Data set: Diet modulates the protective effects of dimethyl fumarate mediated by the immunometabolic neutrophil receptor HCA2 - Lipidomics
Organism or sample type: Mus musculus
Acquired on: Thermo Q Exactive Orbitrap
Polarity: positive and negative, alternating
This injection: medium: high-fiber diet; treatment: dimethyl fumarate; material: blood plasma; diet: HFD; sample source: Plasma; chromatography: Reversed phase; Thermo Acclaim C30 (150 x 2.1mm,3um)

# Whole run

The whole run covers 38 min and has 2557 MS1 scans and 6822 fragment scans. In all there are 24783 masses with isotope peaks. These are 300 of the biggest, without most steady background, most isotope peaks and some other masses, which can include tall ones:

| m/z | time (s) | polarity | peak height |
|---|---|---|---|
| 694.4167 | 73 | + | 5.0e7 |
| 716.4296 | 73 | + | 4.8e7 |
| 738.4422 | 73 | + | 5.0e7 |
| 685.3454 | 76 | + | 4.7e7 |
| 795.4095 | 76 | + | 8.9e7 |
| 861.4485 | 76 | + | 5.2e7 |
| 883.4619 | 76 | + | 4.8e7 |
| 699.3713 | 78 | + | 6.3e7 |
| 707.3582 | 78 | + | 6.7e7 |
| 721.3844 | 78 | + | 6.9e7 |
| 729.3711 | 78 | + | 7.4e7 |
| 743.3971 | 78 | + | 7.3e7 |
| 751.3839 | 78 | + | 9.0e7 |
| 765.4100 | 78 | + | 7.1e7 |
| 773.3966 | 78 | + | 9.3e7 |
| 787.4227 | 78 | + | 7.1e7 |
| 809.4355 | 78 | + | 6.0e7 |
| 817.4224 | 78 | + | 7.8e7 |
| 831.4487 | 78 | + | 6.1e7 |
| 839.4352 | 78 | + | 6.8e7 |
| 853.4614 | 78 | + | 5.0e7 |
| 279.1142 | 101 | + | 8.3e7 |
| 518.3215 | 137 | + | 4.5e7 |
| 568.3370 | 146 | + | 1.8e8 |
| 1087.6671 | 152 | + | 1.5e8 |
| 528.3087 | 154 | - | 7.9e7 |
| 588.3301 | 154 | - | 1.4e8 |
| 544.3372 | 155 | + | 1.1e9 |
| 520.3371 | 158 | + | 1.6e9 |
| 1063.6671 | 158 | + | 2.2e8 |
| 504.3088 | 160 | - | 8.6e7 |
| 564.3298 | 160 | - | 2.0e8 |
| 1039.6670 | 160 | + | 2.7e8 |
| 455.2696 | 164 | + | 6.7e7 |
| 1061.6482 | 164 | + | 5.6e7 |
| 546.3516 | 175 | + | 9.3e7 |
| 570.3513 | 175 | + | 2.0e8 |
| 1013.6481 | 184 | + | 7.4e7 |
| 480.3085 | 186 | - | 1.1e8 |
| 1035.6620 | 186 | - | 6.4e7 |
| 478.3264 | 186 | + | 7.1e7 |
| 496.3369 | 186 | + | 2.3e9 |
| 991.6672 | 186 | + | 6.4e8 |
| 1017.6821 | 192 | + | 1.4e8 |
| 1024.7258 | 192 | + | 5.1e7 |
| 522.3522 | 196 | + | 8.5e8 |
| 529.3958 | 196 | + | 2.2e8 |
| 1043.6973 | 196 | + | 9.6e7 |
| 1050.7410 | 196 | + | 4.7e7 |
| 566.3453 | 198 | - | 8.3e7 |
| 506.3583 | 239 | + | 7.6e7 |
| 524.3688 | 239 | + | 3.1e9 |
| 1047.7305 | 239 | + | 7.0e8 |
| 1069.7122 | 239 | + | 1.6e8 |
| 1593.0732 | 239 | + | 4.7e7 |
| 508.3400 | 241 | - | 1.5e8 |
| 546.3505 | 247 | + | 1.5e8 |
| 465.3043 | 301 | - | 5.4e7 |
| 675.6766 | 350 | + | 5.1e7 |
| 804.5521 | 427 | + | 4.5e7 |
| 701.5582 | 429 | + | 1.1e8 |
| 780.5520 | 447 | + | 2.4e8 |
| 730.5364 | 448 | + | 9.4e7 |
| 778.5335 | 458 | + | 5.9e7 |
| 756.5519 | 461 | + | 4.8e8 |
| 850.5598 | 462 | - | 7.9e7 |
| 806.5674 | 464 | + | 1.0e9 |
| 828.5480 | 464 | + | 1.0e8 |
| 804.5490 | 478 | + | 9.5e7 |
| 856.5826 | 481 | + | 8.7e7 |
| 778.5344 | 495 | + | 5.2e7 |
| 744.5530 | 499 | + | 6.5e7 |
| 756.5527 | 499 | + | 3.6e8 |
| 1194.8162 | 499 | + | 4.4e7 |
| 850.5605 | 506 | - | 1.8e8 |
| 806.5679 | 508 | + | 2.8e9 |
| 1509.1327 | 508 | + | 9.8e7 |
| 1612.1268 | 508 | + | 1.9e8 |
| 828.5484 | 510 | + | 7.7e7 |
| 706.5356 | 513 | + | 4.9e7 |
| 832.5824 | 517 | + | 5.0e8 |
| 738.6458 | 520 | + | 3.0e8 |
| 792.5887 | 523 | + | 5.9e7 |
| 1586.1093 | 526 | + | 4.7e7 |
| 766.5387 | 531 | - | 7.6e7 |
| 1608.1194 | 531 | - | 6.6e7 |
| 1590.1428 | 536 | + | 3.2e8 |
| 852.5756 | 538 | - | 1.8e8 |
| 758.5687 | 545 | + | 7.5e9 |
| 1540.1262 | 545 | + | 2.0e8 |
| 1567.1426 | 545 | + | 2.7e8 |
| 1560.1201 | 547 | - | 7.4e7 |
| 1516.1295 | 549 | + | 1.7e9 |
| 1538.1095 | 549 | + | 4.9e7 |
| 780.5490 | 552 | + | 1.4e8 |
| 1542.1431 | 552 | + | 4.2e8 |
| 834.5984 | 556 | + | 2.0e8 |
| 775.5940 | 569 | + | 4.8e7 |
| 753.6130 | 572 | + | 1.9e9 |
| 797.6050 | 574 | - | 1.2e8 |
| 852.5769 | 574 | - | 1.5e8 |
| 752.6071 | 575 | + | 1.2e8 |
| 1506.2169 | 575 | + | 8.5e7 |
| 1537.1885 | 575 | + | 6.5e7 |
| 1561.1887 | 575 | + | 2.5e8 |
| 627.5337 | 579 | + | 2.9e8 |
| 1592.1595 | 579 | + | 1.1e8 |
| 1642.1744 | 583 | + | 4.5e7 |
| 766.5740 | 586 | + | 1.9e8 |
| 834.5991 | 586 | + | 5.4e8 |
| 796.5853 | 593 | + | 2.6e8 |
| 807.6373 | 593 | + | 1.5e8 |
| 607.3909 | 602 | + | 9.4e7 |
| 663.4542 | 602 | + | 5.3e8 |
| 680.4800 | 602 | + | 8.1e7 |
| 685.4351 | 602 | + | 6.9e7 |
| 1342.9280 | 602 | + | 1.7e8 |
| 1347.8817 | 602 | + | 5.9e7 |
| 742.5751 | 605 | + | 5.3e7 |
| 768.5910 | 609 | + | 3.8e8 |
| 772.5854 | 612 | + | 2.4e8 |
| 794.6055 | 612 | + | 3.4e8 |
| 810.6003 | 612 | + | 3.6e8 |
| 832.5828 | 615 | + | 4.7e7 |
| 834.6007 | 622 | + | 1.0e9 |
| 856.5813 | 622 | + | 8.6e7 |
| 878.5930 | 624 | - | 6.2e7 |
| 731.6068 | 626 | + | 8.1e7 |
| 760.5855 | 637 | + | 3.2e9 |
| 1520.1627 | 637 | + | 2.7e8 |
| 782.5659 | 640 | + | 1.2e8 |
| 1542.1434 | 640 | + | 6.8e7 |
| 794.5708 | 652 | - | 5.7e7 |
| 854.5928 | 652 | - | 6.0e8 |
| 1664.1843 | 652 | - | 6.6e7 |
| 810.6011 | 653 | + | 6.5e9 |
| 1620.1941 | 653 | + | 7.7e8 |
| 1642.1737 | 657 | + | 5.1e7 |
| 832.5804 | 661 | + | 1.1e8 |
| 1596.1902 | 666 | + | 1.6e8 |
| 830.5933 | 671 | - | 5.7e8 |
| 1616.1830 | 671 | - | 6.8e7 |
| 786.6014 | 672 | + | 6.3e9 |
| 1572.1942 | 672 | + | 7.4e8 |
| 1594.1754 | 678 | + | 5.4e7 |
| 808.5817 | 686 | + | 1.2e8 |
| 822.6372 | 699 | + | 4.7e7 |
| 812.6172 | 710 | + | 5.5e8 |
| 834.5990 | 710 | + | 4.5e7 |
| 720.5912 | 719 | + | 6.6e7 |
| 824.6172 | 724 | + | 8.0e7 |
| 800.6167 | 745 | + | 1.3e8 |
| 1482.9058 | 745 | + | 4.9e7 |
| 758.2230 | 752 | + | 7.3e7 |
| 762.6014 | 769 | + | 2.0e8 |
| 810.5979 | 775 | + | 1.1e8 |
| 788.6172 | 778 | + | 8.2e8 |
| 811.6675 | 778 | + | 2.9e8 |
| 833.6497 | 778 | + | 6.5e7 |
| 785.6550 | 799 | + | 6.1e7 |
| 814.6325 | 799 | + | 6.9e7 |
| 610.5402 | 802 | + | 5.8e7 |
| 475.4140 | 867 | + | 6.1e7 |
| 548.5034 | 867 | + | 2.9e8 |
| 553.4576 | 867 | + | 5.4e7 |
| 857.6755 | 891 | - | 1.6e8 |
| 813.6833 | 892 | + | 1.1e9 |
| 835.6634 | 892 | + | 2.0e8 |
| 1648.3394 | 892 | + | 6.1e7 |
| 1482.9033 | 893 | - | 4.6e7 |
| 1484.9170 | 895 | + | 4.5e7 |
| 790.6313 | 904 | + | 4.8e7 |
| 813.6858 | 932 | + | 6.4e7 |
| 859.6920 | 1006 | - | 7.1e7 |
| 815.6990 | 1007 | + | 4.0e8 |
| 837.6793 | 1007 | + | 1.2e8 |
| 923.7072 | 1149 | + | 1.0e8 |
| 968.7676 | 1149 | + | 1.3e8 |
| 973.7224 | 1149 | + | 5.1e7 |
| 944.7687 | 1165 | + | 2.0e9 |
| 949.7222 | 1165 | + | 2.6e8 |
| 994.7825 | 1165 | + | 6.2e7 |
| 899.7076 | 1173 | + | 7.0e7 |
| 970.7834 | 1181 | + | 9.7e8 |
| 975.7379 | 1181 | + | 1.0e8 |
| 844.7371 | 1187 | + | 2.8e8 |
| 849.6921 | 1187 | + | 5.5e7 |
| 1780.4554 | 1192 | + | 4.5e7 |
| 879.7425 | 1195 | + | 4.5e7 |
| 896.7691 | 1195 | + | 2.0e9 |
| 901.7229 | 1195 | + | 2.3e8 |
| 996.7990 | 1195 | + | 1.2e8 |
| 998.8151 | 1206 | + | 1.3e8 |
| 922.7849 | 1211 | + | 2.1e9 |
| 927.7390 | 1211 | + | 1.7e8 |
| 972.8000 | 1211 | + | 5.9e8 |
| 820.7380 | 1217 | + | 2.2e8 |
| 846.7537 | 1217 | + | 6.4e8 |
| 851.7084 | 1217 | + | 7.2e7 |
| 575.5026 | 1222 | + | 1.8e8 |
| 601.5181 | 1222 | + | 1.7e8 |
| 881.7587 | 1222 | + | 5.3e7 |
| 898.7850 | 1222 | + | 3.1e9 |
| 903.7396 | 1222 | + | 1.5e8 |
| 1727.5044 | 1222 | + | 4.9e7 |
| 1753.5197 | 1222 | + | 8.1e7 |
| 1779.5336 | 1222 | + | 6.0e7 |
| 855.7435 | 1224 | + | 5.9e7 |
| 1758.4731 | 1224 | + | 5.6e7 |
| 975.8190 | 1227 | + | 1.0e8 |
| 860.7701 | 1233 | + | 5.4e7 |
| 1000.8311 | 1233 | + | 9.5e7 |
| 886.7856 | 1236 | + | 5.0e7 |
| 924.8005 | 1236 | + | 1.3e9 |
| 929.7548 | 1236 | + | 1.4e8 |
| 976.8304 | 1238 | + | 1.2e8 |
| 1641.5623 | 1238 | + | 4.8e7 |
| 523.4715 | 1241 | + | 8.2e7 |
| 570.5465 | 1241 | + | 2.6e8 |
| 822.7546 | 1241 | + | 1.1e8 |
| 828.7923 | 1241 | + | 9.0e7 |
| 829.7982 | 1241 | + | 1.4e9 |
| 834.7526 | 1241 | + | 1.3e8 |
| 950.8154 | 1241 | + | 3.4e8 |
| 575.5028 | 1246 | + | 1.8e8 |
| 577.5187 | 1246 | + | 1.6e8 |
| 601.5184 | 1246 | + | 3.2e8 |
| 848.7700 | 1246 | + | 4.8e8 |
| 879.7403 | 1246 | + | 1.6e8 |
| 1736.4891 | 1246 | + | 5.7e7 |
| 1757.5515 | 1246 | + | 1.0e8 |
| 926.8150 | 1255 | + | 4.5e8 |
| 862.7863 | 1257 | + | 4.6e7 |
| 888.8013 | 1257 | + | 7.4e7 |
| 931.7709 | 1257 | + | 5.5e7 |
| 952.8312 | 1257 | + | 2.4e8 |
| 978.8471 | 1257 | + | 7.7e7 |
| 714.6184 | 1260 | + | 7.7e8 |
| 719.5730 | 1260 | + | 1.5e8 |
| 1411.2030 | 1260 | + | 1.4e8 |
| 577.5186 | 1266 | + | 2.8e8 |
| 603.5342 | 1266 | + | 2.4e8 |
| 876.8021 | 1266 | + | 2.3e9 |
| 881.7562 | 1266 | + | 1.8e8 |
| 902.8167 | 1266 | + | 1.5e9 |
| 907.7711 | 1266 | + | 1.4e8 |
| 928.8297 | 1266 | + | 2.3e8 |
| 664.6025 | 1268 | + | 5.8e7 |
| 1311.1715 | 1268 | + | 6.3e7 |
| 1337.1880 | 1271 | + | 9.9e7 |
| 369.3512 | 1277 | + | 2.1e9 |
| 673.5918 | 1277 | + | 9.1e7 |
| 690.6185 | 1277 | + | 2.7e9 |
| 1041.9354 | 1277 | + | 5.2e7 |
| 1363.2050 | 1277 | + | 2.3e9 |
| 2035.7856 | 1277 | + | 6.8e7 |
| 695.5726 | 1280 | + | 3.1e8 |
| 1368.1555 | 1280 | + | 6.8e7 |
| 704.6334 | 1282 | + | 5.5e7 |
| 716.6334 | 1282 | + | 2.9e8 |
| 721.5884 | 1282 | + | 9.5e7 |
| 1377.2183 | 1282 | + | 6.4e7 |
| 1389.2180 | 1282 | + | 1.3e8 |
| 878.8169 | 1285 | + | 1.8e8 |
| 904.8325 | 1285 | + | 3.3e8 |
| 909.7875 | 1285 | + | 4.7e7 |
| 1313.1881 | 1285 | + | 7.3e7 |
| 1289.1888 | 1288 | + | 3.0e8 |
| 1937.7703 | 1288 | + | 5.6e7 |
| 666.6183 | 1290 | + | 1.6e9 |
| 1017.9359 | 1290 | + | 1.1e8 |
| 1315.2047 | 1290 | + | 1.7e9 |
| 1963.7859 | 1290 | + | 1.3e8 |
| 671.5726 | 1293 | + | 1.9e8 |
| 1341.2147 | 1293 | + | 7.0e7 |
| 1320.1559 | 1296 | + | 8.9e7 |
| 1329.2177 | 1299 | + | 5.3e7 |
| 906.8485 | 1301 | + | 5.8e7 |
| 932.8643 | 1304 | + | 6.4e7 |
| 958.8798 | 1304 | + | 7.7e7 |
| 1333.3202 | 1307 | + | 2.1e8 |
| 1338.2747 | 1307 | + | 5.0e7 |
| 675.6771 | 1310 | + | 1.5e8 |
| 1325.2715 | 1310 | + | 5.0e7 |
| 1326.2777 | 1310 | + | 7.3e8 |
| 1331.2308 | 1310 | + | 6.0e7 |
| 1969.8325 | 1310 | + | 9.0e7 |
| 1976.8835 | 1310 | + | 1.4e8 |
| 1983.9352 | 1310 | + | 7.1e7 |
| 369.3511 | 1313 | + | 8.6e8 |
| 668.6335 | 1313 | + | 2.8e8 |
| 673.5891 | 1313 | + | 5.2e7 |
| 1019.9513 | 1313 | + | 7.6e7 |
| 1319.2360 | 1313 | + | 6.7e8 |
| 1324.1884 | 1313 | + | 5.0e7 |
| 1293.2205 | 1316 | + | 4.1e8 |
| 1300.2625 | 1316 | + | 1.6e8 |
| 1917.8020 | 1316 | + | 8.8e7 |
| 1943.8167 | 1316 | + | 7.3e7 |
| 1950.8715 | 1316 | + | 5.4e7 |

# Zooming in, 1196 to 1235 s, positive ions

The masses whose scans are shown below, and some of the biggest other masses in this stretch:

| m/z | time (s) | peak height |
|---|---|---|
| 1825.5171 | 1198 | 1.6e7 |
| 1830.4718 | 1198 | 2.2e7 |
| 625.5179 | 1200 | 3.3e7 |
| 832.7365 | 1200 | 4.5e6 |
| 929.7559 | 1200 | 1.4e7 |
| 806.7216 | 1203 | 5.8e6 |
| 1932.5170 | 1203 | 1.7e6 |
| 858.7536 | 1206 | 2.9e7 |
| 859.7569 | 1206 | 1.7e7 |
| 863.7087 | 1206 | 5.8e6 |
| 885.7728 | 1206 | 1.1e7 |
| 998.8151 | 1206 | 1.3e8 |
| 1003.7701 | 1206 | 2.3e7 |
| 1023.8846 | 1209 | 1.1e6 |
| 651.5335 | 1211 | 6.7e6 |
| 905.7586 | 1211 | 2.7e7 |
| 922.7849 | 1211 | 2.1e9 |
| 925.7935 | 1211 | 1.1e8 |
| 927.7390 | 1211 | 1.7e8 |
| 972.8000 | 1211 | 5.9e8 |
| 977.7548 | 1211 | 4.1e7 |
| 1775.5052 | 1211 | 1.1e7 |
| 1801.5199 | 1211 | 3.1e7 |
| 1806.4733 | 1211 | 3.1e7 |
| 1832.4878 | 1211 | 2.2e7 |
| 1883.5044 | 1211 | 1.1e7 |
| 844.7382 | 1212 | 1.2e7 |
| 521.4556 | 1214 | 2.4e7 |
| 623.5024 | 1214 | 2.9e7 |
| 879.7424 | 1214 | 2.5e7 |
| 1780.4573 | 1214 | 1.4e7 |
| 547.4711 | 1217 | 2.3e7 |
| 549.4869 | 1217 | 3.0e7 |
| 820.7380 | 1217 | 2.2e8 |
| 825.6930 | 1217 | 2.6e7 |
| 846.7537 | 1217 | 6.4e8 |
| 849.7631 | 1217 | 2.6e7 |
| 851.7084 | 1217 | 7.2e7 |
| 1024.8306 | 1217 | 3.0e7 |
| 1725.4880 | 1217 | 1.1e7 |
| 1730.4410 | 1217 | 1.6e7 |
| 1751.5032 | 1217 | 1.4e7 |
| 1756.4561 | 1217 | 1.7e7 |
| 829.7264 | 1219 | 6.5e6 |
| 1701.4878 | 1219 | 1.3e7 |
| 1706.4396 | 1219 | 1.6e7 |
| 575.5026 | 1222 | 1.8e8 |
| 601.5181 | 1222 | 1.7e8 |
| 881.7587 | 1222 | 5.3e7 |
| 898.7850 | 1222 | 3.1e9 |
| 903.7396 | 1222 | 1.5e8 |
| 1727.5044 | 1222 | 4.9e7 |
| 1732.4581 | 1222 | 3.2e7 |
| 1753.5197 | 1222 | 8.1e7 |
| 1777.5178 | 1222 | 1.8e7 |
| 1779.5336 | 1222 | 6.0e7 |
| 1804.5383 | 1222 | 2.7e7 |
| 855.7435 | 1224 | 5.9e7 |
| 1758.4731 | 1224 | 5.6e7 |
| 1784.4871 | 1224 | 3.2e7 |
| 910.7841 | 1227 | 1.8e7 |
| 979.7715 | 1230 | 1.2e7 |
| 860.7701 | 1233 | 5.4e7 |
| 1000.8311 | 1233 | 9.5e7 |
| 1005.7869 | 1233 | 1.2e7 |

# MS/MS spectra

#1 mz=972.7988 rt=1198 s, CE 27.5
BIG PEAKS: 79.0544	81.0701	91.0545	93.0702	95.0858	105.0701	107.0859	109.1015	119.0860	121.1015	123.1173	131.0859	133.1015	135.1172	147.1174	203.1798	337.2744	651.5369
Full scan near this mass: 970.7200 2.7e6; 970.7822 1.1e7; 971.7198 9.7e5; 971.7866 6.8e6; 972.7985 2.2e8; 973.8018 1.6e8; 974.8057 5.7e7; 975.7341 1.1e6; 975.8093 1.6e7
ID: Tentative composition C63H106NO6+.
Peak formulas, by exact mass: 79.0544 = C6H7+; 81.0701 = C6H9+; 91.0545 = C7H7+; 93.0702 = C7H9+; 95.0858 = C7H11+; 105.0701 = C8H9+; 107.0859 = C8H11+; 109.1015 = C8H13+; 119.0860 = C9H11+; 121.1015 = C9H13+; 123.1173 = C9H15+; 131.0859 = C10H11+; 133.1015 = C10H13+; 135.1172 = C10H15+; 147.1174 = C11H15+; 203.1798 = C15H23+; 337.2744 = C21H37O3+; 651.5369 = C43H71O4+

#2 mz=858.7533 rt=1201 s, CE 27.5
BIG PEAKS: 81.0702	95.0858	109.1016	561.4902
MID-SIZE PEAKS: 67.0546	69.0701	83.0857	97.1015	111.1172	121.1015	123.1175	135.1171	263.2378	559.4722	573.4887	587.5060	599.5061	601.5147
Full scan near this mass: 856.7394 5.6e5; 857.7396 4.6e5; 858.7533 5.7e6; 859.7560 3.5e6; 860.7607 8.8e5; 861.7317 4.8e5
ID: triacylglycerol; TG 51:4; C54H96O6; [M+NH4]+.
Peak formulas, by exact mass: 67.0546 = C5H7+; 69.0701 = C5H9+; 81.0702 = C6H9+; 83.0857 = C6H11+; 95.0858 = C7H11+; 97.1015 = C7H13+; 109.1016 = C8H13+; 111.1172 = C8H15+; 121.1015 = C9H13+; 123.1175 = C9H15+; 135.1171 = C10H15+; 263.2378 = C18H31O+; 559.4722 = C36H63O4+; 561.4902 = C36H65O4+; 573.4887 = C37H65O4+; 587.5060 = C38H67O4+; 599.5061 = C39H67O4+

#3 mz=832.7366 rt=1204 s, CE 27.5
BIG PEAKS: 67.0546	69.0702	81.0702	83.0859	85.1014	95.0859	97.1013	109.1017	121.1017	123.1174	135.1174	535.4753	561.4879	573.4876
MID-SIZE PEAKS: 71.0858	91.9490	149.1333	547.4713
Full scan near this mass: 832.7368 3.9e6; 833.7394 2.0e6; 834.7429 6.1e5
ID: [M+NH4]+ of TG 49:3, C52H94O6 (rule-based lipid annotation).
Peak formulas, by exact mass: 67.0546 = C5H7+; 69.0702 = C5H9+; 71.0858 = C5H11+; 81.0702 = C6H9+; 83.0859 = C6H11+; 85.1014 = C6H13+; 95.0859 = C7H11+; 97.1013 = C7H13+; 109.1017 = C8H13+; 121.1017 = C9H13+; 123.1174 = C9H15+; 135.1174 = C10H15+; 149.1333 = C11H17+; 535.4753 = C34H63O4+; 547.4713 = C35H63O4+; 561.4879 = C36H65O4+; 573.4876 = C37H65O4+

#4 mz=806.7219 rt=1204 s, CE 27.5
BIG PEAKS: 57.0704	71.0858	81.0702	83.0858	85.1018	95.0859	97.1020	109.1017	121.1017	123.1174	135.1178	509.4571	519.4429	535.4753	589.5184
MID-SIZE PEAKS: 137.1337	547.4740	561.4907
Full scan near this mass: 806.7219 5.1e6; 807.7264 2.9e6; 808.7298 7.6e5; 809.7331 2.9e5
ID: Lipid: TG 47:2 (C50H92O6, [M+NH4]+).
Peak formulas, by exact mass: 57.0704 = C4H9+; 71.0858 = C5H11+; 81.0702 = C6H9+; 83.0858 = C6H11+; 85.1018 = C6H13+; 95.0859 = C7H11+; 97.1020 = C7H13+; 109.1017 = C8H13+; 121.1017 = C9H13+; 123.1174 = C9H15+; 135.1178 = C10H15+; 137.1337 = C10H17+; 509.4571 = C32H61O4+; 519.4429 = C33H59O4+; 535.4753 = C34H63O4+; 547.4740 = C35H63O4+; 561.4907 = C36H65O4+; 589.5184 = C38H69O4+

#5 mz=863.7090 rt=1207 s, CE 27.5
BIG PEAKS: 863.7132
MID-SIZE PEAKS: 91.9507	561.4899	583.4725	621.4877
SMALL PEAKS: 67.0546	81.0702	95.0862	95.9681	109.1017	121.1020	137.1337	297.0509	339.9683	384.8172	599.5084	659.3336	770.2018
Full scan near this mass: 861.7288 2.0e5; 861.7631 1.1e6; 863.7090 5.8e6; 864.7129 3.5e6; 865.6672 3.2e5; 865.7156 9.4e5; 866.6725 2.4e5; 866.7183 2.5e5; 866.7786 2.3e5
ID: Appears at about the same time as scan 2, and the two masses fit one molecule, C54H96O6, as [M+NH4]+ there and [M+Na]+ here. So this ion is probably C54H96NaO6+.
Peak formulas, by exact mass: 67.0546 = C5H7+; 81.0702 = C6H9+; 95.0862 = C7H11+; 109.1017 = C8H13+; 121.1020 = C9H13+; 137.1337 = C10H17+; 599.5084 = C39H67O4+; 621.4877 = C39H66NaO4+; 863.7132 = precursor

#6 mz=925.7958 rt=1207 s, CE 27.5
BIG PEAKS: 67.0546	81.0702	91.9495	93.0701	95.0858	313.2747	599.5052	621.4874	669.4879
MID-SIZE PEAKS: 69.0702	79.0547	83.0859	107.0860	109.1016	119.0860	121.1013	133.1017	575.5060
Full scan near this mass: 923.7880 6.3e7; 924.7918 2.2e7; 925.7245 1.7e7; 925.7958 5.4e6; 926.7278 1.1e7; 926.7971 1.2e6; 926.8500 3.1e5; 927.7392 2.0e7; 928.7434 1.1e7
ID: Ion formula C58H105N2O6+; adduct and structure open. This ion alone may not settle the call.
Peak formulas, by exact mass: 67.0546 = C5H7+; 69.0702 = C5H9+; 79.0547 = C6H7+; 81.0702 = C6H9+; 83.0859 = C6H11+; 93.0701 = C7H9+; 95.0858 = C7H11+; 107.0860 = C8H11+; 109.1016 = C8H13+; 119.0860 = C9H11+; 121.1013 = C9H13+; 133.1017 = C10H13+; 313.2747 = C19H37O3+; 575.5060 = C37H67O4+; 621.4874 = C36H65N2O6+

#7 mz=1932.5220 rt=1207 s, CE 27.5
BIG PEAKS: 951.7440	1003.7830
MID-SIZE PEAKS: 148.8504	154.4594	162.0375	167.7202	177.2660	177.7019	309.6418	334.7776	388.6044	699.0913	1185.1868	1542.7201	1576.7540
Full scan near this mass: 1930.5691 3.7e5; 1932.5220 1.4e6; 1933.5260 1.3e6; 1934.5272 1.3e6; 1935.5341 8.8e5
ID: Tentative composition C126H204NaO12+. This ion alone may not settle the call. Much of the strong signal is not assigned to this ion.

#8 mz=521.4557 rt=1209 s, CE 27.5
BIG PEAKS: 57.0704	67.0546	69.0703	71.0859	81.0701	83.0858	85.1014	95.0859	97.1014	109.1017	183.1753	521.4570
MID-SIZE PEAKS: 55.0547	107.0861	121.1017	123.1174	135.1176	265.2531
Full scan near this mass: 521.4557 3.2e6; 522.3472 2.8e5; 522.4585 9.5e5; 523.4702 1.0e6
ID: Ion formula C33H61O4+; adduct and structure open. Likely class: Glycerolipids.
Peak formulas, by exact mass: 55.0547 = C4H7+; 57.0704 = C4H9+; 67.0546 = C5H7+; 69.0703 = C5H9+; 71.0859 = C5H11+; 81.0701 = C6H9+; 83.0858 = C6H11+; 85.1014 = C6H13+; 95.0859 = C7H11+; 97.1014 = C7H13+; 107.0861 = C8H11+; 109.1017 = C8H13+; 121.1017 = C9H13+; 123.1174 = C9H15+; 135.1176 = C10H15+; 183.1753 = C12H23O+; 265.2531 = C18H33O+; 521.4570 = precursor

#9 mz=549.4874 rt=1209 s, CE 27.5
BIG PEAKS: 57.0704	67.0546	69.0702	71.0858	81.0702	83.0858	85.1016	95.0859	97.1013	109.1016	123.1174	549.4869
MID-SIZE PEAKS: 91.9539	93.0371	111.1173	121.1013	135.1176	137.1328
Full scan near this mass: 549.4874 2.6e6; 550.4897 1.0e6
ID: Ion formula C35H65O4+; adduct and structure open. Likely class: Glycerolipids.
Peak formulas, by exact mass: 57.0704 = C4H9+; 67.0546 = C5H7+; 69.0702 = C5H9+; 71.0858 = C5H11+; 81.0702 = C6H9+; 83.0858 = C6H11+; 85.1016 = C6H13+; 95.0859 = C7H11+; 97.1013 = C7H13+; 109.1016 = C8H13+; 111.1173 = C8H15+; 121.1013 = C9H13+; 123.1174 = C9H15+; 135.1176 = C10H15+; 137.1328 = C10H17+; 549.4869 = precursor

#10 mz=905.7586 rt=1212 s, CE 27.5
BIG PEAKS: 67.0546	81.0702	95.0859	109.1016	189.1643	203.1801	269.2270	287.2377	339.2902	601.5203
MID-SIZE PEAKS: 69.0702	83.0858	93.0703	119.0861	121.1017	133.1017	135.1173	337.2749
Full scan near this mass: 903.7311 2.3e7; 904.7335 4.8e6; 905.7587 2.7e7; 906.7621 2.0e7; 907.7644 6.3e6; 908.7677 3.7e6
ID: C59H101O6+; most likely C59H100O6 as [M+H]+. No structure assigned.
Peak formulas, by exact mass: 67.0546 = C5H7+; 69.0702 = C5H9+; 81.0702 = C6H9+; 83.0858 = C6H11+; 93.0703 = C7H9+; 95.0859 = C7H11+; 109.1016 = C8H13+; 119.0861 = C9H11+; 121.1017 = C9H13+; 133.1017 = C10H13+; 135.1173 = C10H15+; 189.1643 = C14H21+; 203.1801 = C15H23+; 269.2270 = C20H29+; 287.2377 = C20H31O+; 337.2749 = C21H37O3+; 339.2902 = C21H39O3+; 601.5203 = C39H69O4+

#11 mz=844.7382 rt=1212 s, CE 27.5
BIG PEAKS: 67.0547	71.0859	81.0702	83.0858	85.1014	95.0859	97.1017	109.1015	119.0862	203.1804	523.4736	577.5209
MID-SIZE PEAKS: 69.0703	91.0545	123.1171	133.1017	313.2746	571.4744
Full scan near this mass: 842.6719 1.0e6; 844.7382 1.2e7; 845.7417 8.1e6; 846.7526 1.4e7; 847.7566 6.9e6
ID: Lipid: TG 50:4 (C53H94O6, [M+NH4]+).
Peak formulas, by exact mass: 67.0547 = C5H7+; 69.0703 = C5H9+; 71.0859 = C5H11+; 81.0702 = C6H9+; 83.0858 = C6H11+; 85.1014 = C6H13+; 91.0545 = C7H7+; 95.0859 = C7H11+; 97.1017 = C7H13+; 109.1015 = C8H13+; 119.0862 = C9H11+; 123.1171 = C9H15+; 133.1017 = C10H13+; 203.1804 = C15H23+; 313.2746 = C19H37O3+; 523.4736 = C33H63O4+; 571.4744 = C37H63O4+; 577.5209 = C37H69O4+

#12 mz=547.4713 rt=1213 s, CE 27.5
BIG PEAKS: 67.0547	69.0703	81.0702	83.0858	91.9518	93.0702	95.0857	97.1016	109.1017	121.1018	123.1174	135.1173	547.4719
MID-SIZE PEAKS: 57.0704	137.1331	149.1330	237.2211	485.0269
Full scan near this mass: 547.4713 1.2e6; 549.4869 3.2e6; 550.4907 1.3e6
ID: C35H63O4+; most likely C35H64O5 as [M+H-H2O]+. No structure assigned. Likely class: Glycerolipids.
Peak formulas, by exact mass: 57.0704 = C4H9+; 67.0547 = C5H7+; 69.0703 = C5H9+; 81.0702 = C6H9+; 83.0858 = C6H11+; 93.0702 = C7H9+; 95.0857 = C7H11+; 97.1016 = C7H13+; 109.1017 = C8H13+; 121.1018 = C9H13+; 123.1174 = C9H15+; 135.1173 = C10H15+; 137.1331 = C10H17+; 149.1330 = C11H17+; 237.2211 = C16H29O+; 547.4719 = precursor

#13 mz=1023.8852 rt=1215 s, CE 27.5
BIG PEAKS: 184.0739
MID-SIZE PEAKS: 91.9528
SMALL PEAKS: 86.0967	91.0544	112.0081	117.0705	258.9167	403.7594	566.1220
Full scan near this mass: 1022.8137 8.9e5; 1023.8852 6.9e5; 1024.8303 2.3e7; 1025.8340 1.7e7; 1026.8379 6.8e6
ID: Tentative composition C61H120N2O7P+.
Peak formulas, by exact mass: 86.0967 = C5H12N+; 91.0544 = C7H7+; 117.0705 = C9H9+; 184.0739 = C5H15NO4P+

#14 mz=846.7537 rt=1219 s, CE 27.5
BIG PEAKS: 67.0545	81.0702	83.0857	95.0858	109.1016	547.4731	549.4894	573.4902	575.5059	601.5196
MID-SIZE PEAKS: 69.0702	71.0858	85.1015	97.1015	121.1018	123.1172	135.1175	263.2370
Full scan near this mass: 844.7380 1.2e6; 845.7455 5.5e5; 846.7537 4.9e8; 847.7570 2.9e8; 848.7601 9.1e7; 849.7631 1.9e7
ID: Level 3: TG 50:3 | C53H96O6 | [M+NH4]+.
Peak formulas, by exact mass: 67.0545 = C5H7+; 69.0702 = C5H9+; 71.0858 = C5H11+; 81.0702 = C6H9+; 83.0857 = C6H11+; 85.1015 = C6H13+; 95.0858 = C7H11+; 97.1015 = C7H13+; 109.1016 = C8H13+; 121.1018 = C9H13+; 123.1172 = C9H15+; 135.1175 = C10H15+; 263.2370 = C18H31O+; 547.4731 = C35H63O4+; 549.4894 = C35H65O4+; 573.4902 = C37H65O4+; 575.5059 = C37H67O4+; 601.5196 = C39H69O4+

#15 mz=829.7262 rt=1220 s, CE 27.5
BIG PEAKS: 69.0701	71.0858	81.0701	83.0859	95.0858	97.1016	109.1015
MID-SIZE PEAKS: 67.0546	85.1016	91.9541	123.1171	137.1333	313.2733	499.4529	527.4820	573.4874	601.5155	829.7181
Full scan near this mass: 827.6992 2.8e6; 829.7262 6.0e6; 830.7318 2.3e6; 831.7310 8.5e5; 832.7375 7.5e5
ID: Comes out with scan 14, and together they fit one molecule, C53H96O6, as [M+NH4]+ there and [M+H]+ here. That would make the ion C53H97O6+.
Peak formulas, by exact mass: 67.0546 = C5H7+; 69.0701 = C5H9+; 71.0858 = C5H11+; 81.0701 = C6H9+; 83.0859 = C6H11+; 85.1016 = C6H13+; 95.0858 = C7H11+; 97.1016 = C7H13+; 109.1015 = C8H13+; 123.1171 = C9H15+; 137.1333 = C10H17+; 313.2733 = C19H37O3+; 499.4529 = C34H59O2+; 527.4820 = C36H63O2+; 573.4874 = C37H65O4+

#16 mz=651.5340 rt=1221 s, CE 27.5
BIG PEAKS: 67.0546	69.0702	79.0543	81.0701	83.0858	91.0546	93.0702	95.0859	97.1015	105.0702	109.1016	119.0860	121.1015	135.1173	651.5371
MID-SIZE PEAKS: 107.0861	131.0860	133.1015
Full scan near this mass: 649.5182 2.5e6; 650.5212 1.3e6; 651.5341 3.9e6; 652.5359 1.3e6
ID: Ion formula C43H71O4+; adduct and structure open. Likely class: Glycerolipids.
Peak formulas, by exact mass: 67.0546 = C5H7+; 69.0702 = C5H9+; 79.0543 = C6H7+; 81.0701 = C6H9+; 83.0858 = C6H11+; 91.0546 = C7H7+; 93.0702 = C7H9+; 95.0859 = C7H11+; 97.1015 = C7H13+; 105.0702 = C8H9+; 107.0861 = C8H11+; 109.1016 = C8H13+; 119.0860 = C9H11+; 121.1015 = C9H13+; 131.0860 = C10H11+; 133.1015 = C10H13+; 135.1173 = C10H15+; 651.5371 = precursor

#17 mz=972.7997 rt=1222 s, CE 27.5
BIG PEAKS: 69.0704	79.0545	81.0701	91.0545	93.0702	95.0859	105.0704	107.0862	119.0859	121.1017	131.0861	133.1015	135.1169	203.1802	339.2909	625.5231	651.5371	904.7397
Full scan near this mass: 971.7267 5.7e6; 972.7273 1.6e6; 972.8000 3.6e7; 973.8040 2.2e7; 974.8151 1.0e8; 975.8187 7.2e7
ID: Ion formula C63H106NO6+; adduct and structure open. Likely class: Glycerolipids.
Peak formulas, by exact mass: 69.0704 = C5H9+; 79.0545 = C6H7+; 81.0701 = C6H9+; 91.0545 = C7H7+; 93.0702 = C7H9+; 95.0859 = C7H11+; 105.0704 = C8H9+; 107.0862 = C8H11+; 119.0859 = C9H11+; 121.1017 = C9H13+; 131.0861 = C10H11+; 133.1015 = C10H13+; 135.1169 = C10H15+; 203.1802 = C15H23+; 339.2909 = C21H39O3+; 625.5231 = C41H69O4+; 651.5371 = C43H71O4+; 904.7397 = C58H98NO6+ loss of C5H8

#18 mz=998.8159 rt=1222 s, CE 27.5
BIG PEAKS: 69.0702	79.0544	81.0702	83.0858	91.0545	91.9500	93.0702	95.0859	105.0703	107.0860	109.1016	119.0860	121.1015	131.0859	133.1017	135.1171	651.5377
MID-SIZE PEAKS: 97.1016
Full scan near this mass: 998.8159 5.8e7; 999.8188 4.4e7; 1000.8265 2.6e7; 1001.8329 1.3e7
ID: Ion formula C65H108NO6+; adduct and structure open. Likely class: Glycerolipids.
Peak formulas, by exact mass: 69.0702 = C5H9+; 79.0544 = C6H7+; 81.0702 = C6H9+; 83.0858 = C6H11+; 91.0545 = C7H7+; 93.0702 = C7H9+; 95.0859 = C7H11+; 97.1016 = C7H13+; 105.0703 = C8H9+; 107.0860 = C8H11+; 109.1016 = C8H13+; 119.0860 = C9H11+; 121.1015 = C9H13+; 131.0859 = C10H11+; 133.1017 = C10H13+; 135.1171 = C10H15+; 651.5377 = C43H71O4+

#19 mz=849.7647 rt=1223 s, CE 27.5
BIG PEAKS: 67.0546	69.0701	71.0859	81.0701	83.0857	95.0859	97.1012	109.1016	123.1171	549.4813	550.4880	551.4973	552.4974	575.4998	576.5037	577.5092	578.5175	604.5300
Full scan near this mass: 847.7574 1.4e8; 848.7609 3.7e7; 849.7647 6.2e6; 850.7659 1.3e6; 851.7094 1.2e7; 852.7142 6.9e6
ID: Ion formula C52H101N2O6+; adduct and structure open. This ion alone may not settle the call.
Peak formulas, by exact mass: 67.0546 = C5H7+; 69.0701 = C5H9+; 71.0859 = C5H11+; 81.0701 = C6H9+; 83.0857 = C6H11+; 95.0859 = C7H11+; 97.1012 = C7H13+; 109.1016 = C8H13+; 123.1171 = C9H15+; 549.4813 = C30H65N2O6+; 550.4880 = C34H64NO4+; 552.4974 = C34H66NO4+; 575.4998 = C32H67N2O6+; 576.5037 = C36H66NO4+; 577.5092 = C36H67NO4+•; 578.5175 = C36H68NO4+; 604.5300 = C38H70NO4+

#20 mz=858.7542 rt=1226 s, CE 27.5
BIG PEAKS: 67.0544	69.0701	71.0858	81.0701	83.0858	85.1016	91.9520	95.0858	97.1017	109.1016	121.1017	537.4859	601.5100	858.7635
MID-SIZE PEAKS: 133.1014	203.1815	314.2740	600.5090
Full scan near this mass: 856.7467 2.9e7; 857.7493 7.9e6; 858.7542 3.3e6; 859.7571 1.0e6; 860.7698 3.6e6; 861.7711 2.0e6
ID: Tentative composition C54H100NO6+.
Peak formulas, by exact mass: 67.0544 = C5H7+; 69.0701 = C5H9+; 71.0858 = C5H11+; 81.0701 = C6H9+; 83.0858 = C6H11+; 85.1016 = C6H13+; 95.0858 = C7H11+; 97.1017 = C7H13+; 109.1016 = C8H13+; 121.1017 = C9H13+; 133.1014 = C10H13+; 203.1815 = C15H23+; 537.4859 = C34H65O4+; 600.5090 = C39H68O4+•; 601.5100 = C38H67NO4+•; 858.7635 = precursor

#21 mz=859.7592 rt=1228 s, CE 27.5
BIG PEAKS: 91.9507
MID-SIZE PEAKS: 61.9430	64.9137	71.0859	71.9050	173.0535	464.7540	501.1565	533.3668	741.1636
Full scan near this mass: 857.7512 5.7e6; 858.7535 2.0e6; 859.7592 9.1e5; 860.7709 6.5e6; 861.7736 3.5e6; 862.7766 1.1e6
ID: Tentative composition C54H100NO6+. The selected precursor is its M+1 isotope peak.

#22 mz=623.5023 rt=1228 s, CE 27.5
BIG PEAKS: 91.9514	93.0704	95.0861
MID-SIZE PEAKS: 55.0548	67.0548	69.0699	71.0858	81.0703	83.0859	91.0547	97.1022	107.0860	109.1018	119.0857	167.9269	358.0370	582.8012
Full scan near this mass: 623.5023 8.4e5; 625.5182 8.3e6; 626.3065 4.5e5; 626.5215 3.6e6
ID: Ion formula C41H67O4+; adduct and structure open. Likely class: Glycerolipids. A better scan would help confirm this.
Peak formulas, by exact mass: 55.0548 = C4H7+; 67.0548 = C5H7+; 69.0699 = C5H9+; 71.0858 = C5H11+; 81.0703 = C6H9+; 83.0859 = C6H11+; 91.0547 = C7H7+; 93.0704 = C7H9+; 95.0861 = C7H11+; 97.1022 = C7H13+; 107.0860 = C8H11+; 109.1018 = C8H13+; 119.0857 = C9H11+

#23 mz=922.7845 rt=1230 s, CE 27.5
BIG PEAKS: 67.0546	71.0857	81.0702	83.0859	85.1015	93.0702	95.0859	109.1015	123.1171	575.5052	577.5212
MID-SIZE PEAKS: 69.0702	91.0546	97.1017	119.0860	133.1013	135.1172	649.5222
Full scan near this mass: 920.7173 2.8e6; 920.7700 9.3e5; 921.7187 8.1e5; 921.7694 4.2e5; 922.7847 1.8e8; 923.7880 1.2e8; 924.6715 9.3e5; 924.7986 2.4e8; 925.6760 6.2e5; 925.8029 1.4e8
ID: [M+NH4]+ of TG 56:7, C59H100O6 (rule-based lipid annotation).
Peak formulas, by exact mass: 67.0546 = C5H7+; 69.0702 = C5H9+; 71.0857 = C5H11+; 81.0702 = C6H9+; 83.0859 = C6H11+; 85.1015 = C6H13+; 91.0546 = C7H7+; 93.0702 = C7H9+; 95.0859 = C7H11+; 97.1017 = C7H13+; 109.1015 = C8H13+; 119.0860 = C9H11+; 123.1171 = C9H15+; 133.1013 = C10H13+; 135.1172 = C10H15+; 575.5052 = C37H67O4+; 577.5212 = C37H69O4+; 649.5222 = C43H69O4+

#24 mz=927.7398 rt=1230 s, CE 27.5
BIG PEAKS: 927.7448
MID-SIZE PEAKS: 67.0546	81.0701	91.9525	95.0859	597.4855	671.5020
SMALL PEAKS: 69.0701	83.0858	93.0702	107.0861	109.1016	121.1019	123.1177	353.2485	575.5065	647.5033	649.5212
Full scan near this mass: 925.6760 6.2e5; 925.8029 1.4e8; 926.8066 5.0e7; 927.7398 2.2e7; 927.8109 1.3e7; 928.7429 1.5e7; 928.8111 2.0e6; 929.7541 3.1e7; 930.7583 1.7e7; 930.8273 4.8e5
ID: Elutes with scan 23, and the two masses fit one molecule, C59H100O6, as [M+NH4]+ there and [M+Na]+ here. The ion is then C59H100NaO6+.
Peak formulas, by exact mass: 67.0546 = C5H7+; 69.0701 = C5H9+; 81.0701 = C6H9+; 83.0858 = C6H11+; 93.0702 = C7H9+; 95.0859 = C7H11+; 107.0861 = C8H11+; 109.1016 = C8H13+; 121.1019 = C9H13+; 123.1177 = C9H15+; 671.5020 = C43H68NaO4+; 927.7448 = precursor

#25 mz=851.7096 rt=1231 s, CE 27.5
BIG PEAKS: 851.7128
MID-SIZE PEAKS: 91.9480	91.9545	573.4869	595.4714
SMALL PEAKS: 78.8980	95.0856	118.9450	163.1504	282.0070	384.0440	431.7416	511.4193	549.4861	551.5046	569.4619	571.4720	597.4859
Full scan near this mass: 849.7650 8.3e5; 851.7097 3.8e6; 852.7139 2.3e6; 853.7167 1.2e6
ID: Appears at about the same time as scan 14, and together they fit one molecule, C53H96O6, as [M+NH4]+ there and [M+Na]+ here. The ion is then C53H96NaO6+.
Peak formulas, by exact mass: 95.0856 = C7H11+; 511.4193 = C34H55O3+; 569.4619 = C37H61O4+; 595.4714 = C37H64NaO4+; 851.7128 = precursor

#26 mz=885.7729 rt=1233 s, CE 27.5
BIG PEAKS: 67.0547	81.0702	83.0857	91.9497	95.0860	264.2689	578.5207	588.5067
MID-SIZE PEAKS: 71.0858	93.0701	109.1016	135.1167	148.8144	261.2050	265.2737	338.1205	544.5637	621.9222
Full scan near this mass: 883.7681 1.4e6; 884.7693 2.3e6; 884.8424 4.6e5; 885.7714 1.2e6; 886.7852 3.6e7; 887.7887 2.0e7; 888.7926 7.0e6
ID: Tentative composition C56H102NO6+. The selected precursor is its M+1 isotope peak.

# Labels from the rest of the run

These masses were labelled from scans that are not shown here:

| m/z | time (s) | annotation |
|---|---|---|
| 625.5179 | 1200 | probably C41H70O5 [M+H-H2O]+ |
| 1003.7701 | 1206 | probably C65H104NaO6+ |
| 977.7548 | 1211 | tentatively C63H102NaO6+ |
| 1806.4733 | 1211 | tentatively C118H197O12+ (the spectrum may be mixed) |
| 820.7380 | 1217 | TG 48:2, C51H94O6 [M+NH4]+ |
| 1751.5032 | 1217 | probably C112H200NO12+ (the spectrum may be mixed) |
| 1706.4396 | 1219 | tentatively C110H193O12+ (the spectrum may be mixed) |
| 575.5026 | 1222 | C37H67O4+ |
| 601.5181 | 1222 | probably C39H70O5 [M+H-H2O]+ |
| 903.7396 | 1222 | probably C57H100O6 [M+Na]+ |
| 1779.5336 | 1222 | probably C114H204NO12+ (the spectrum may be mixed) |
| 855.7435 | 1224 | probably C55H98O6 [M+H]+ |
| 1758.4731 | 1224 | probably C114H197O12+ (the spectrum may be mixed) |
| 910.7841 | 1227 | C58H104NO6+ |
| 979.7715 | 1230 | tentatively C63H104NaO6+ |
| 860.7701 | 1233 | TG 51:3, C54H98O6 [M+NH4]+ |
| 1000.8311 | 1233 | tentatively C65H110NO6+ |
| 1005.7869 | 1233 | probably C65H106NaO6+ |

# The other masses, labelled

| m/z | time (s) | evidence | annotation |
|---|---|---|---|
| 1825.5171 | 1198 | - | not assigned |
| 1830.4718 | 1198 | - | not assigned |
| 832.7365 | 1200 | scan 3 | TG 49:3, C52H94O6 [M+NH4]+ |
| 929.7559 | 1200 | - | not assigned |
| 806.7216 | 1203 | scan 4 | TG 47:2, C50H92O6 [M+NH4]+ |
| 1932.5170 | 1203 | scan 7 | tentatively C126H204NaO12+ (the spectrum may be mixed) |
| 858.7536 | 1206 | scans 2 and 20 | TG 51:4, C54H96O6 [M+NH4]+ |
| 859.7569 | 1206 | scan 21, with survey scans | probably an isotope peak of 858.7536 |
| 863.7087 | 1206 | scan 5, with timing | probably [M+Na]+ of the molecule that gives 858.7536 (TG 51:4) |
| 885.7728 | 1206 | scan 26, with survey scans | probably an isotope peak of 884.7696 |
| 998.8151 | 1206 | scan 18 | C65H108NO6+ |
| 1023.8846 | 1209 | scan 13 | tentatively C61H120N2O7P+ |
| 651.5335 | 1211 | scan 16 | C43H71O4+ |
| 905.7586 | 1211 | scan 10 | probably C59H100O6 [M+H]+ |
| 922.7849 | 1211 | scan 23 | TG 56:7, C59H100O6 [M+NH4]+ |
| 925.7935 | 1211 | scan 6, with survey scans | probably an isotope peak of 922.7849, and not the ion that its scan alone suggests |
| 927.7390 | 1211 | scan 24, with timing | probably [M+Na]+ of the molecule that gives 922.7849 (TG 56:7) |
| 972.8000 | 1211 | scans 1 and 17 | tentatively C63H106NO6+ |
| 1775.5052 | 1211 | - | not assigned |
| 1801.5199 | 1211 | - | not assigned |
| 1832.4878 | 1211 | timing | probably [2M+Na]+ of the molecule that gives 922.7849 (TG 56:7) |
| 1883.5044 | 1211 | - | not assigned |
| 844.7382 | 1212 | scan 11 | TG 50:4, C53H94O6 [M+NH4]+ |
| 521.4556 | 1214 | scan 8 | C33H61O4+ |
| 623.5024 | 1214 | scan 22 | probably C41H67O4+ |
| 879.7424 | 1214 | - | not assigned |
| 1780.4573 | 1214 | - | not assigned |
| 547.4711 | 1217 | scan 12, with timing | C35H63O4+, probably an in-source fragment of the molecule that gives 846.7537 (TG 50:3) |
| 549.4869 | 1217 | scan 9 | C35H65O4+ |
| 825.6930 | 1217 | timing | probably [M+Na]+ of the molecule that gives 820.7380 (TG 48:2) |
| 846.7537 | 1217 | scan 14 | TG 50:3, C53H96O6 [M+NH4]+ |
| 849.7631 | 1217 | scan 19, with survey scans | probably an isotope peak of 846.7537, and not the ion that its scan alone suggests |
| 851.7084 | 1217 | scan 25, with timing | probably [M+Na]+ of the molecule that gives 846.7537 (TG 50:3) |
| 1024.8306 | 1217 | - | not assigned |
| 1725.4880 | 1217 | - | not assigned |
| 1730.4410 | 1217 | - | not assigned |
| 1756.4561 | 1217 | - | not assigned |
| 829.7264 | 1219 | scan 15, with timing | probably [M+H]+ of the molecule that gives 846.7537 (TG 50:3) |
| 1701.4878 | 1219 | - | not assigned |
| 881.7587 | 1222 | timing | probably [M+H]+ of the molecule that gives 903.7396 (C57H100O6) |
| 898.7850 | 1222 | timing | probably [M+NH4]+ of the molecule that gives 903.7396 (C57H100O6) |
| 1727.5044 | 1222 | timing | probably [2M+NH4]+ of the molecule that gives 855.7435 (C55H98O6) |
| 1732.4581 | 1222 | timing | probably [2M+Na]+ of the molecule that gives 855.7435 (C55H98O6) |
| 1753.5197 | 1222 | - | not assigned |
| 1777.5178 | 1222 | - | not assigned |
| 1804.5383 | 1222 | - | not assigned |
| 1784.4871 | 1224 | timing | probably [2M+Na]+ of the molecule that gives 903.7396 (C57H100O6) |

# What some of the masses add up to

- At 1206 s, 2 masses probably come from one molecule, TG 51:4 (C54H96O6): 858.7536 [M+NH4]+ and 863.7087 [M+Na]+.
- At 1211 s, 3 masses probably come from one molecule, TG 56:7 (C59H100O6): 922.7849 [M+NH4]+, 927.7390 [M+Na]+ and 1832.4878 [2M+Na]+.
- At 1217 s, 4 masses probably come from one molecule, TG 50:3 (C53H96O6): 846.7537 [M+NH4]+, 829.7264 [M+H]+, 851.7084 [M+Na]+ and 547.4711 fragment.
- At 1217 s, 2 masses probably come from one molecule, TG 48:2 (C51H94O6): 820.7380 [M+NH4]+ and 825.6930 [M+Na]+.
- At 1222 s, 4 masses probably come from one molecule, C57H100O6: 903.7396 [M+Na]+, 881.7587 [M+H]+, 898.7850 [M+NH4]+ and 1784.4871 [2M+Na]+.
- At 1224 s, 3 masses probably come from one molecule, C55H98O6: 855.7435 [M+H]+, 1732.4581 [2M+Na]+ and 1727.5044 [2M+NH4]+.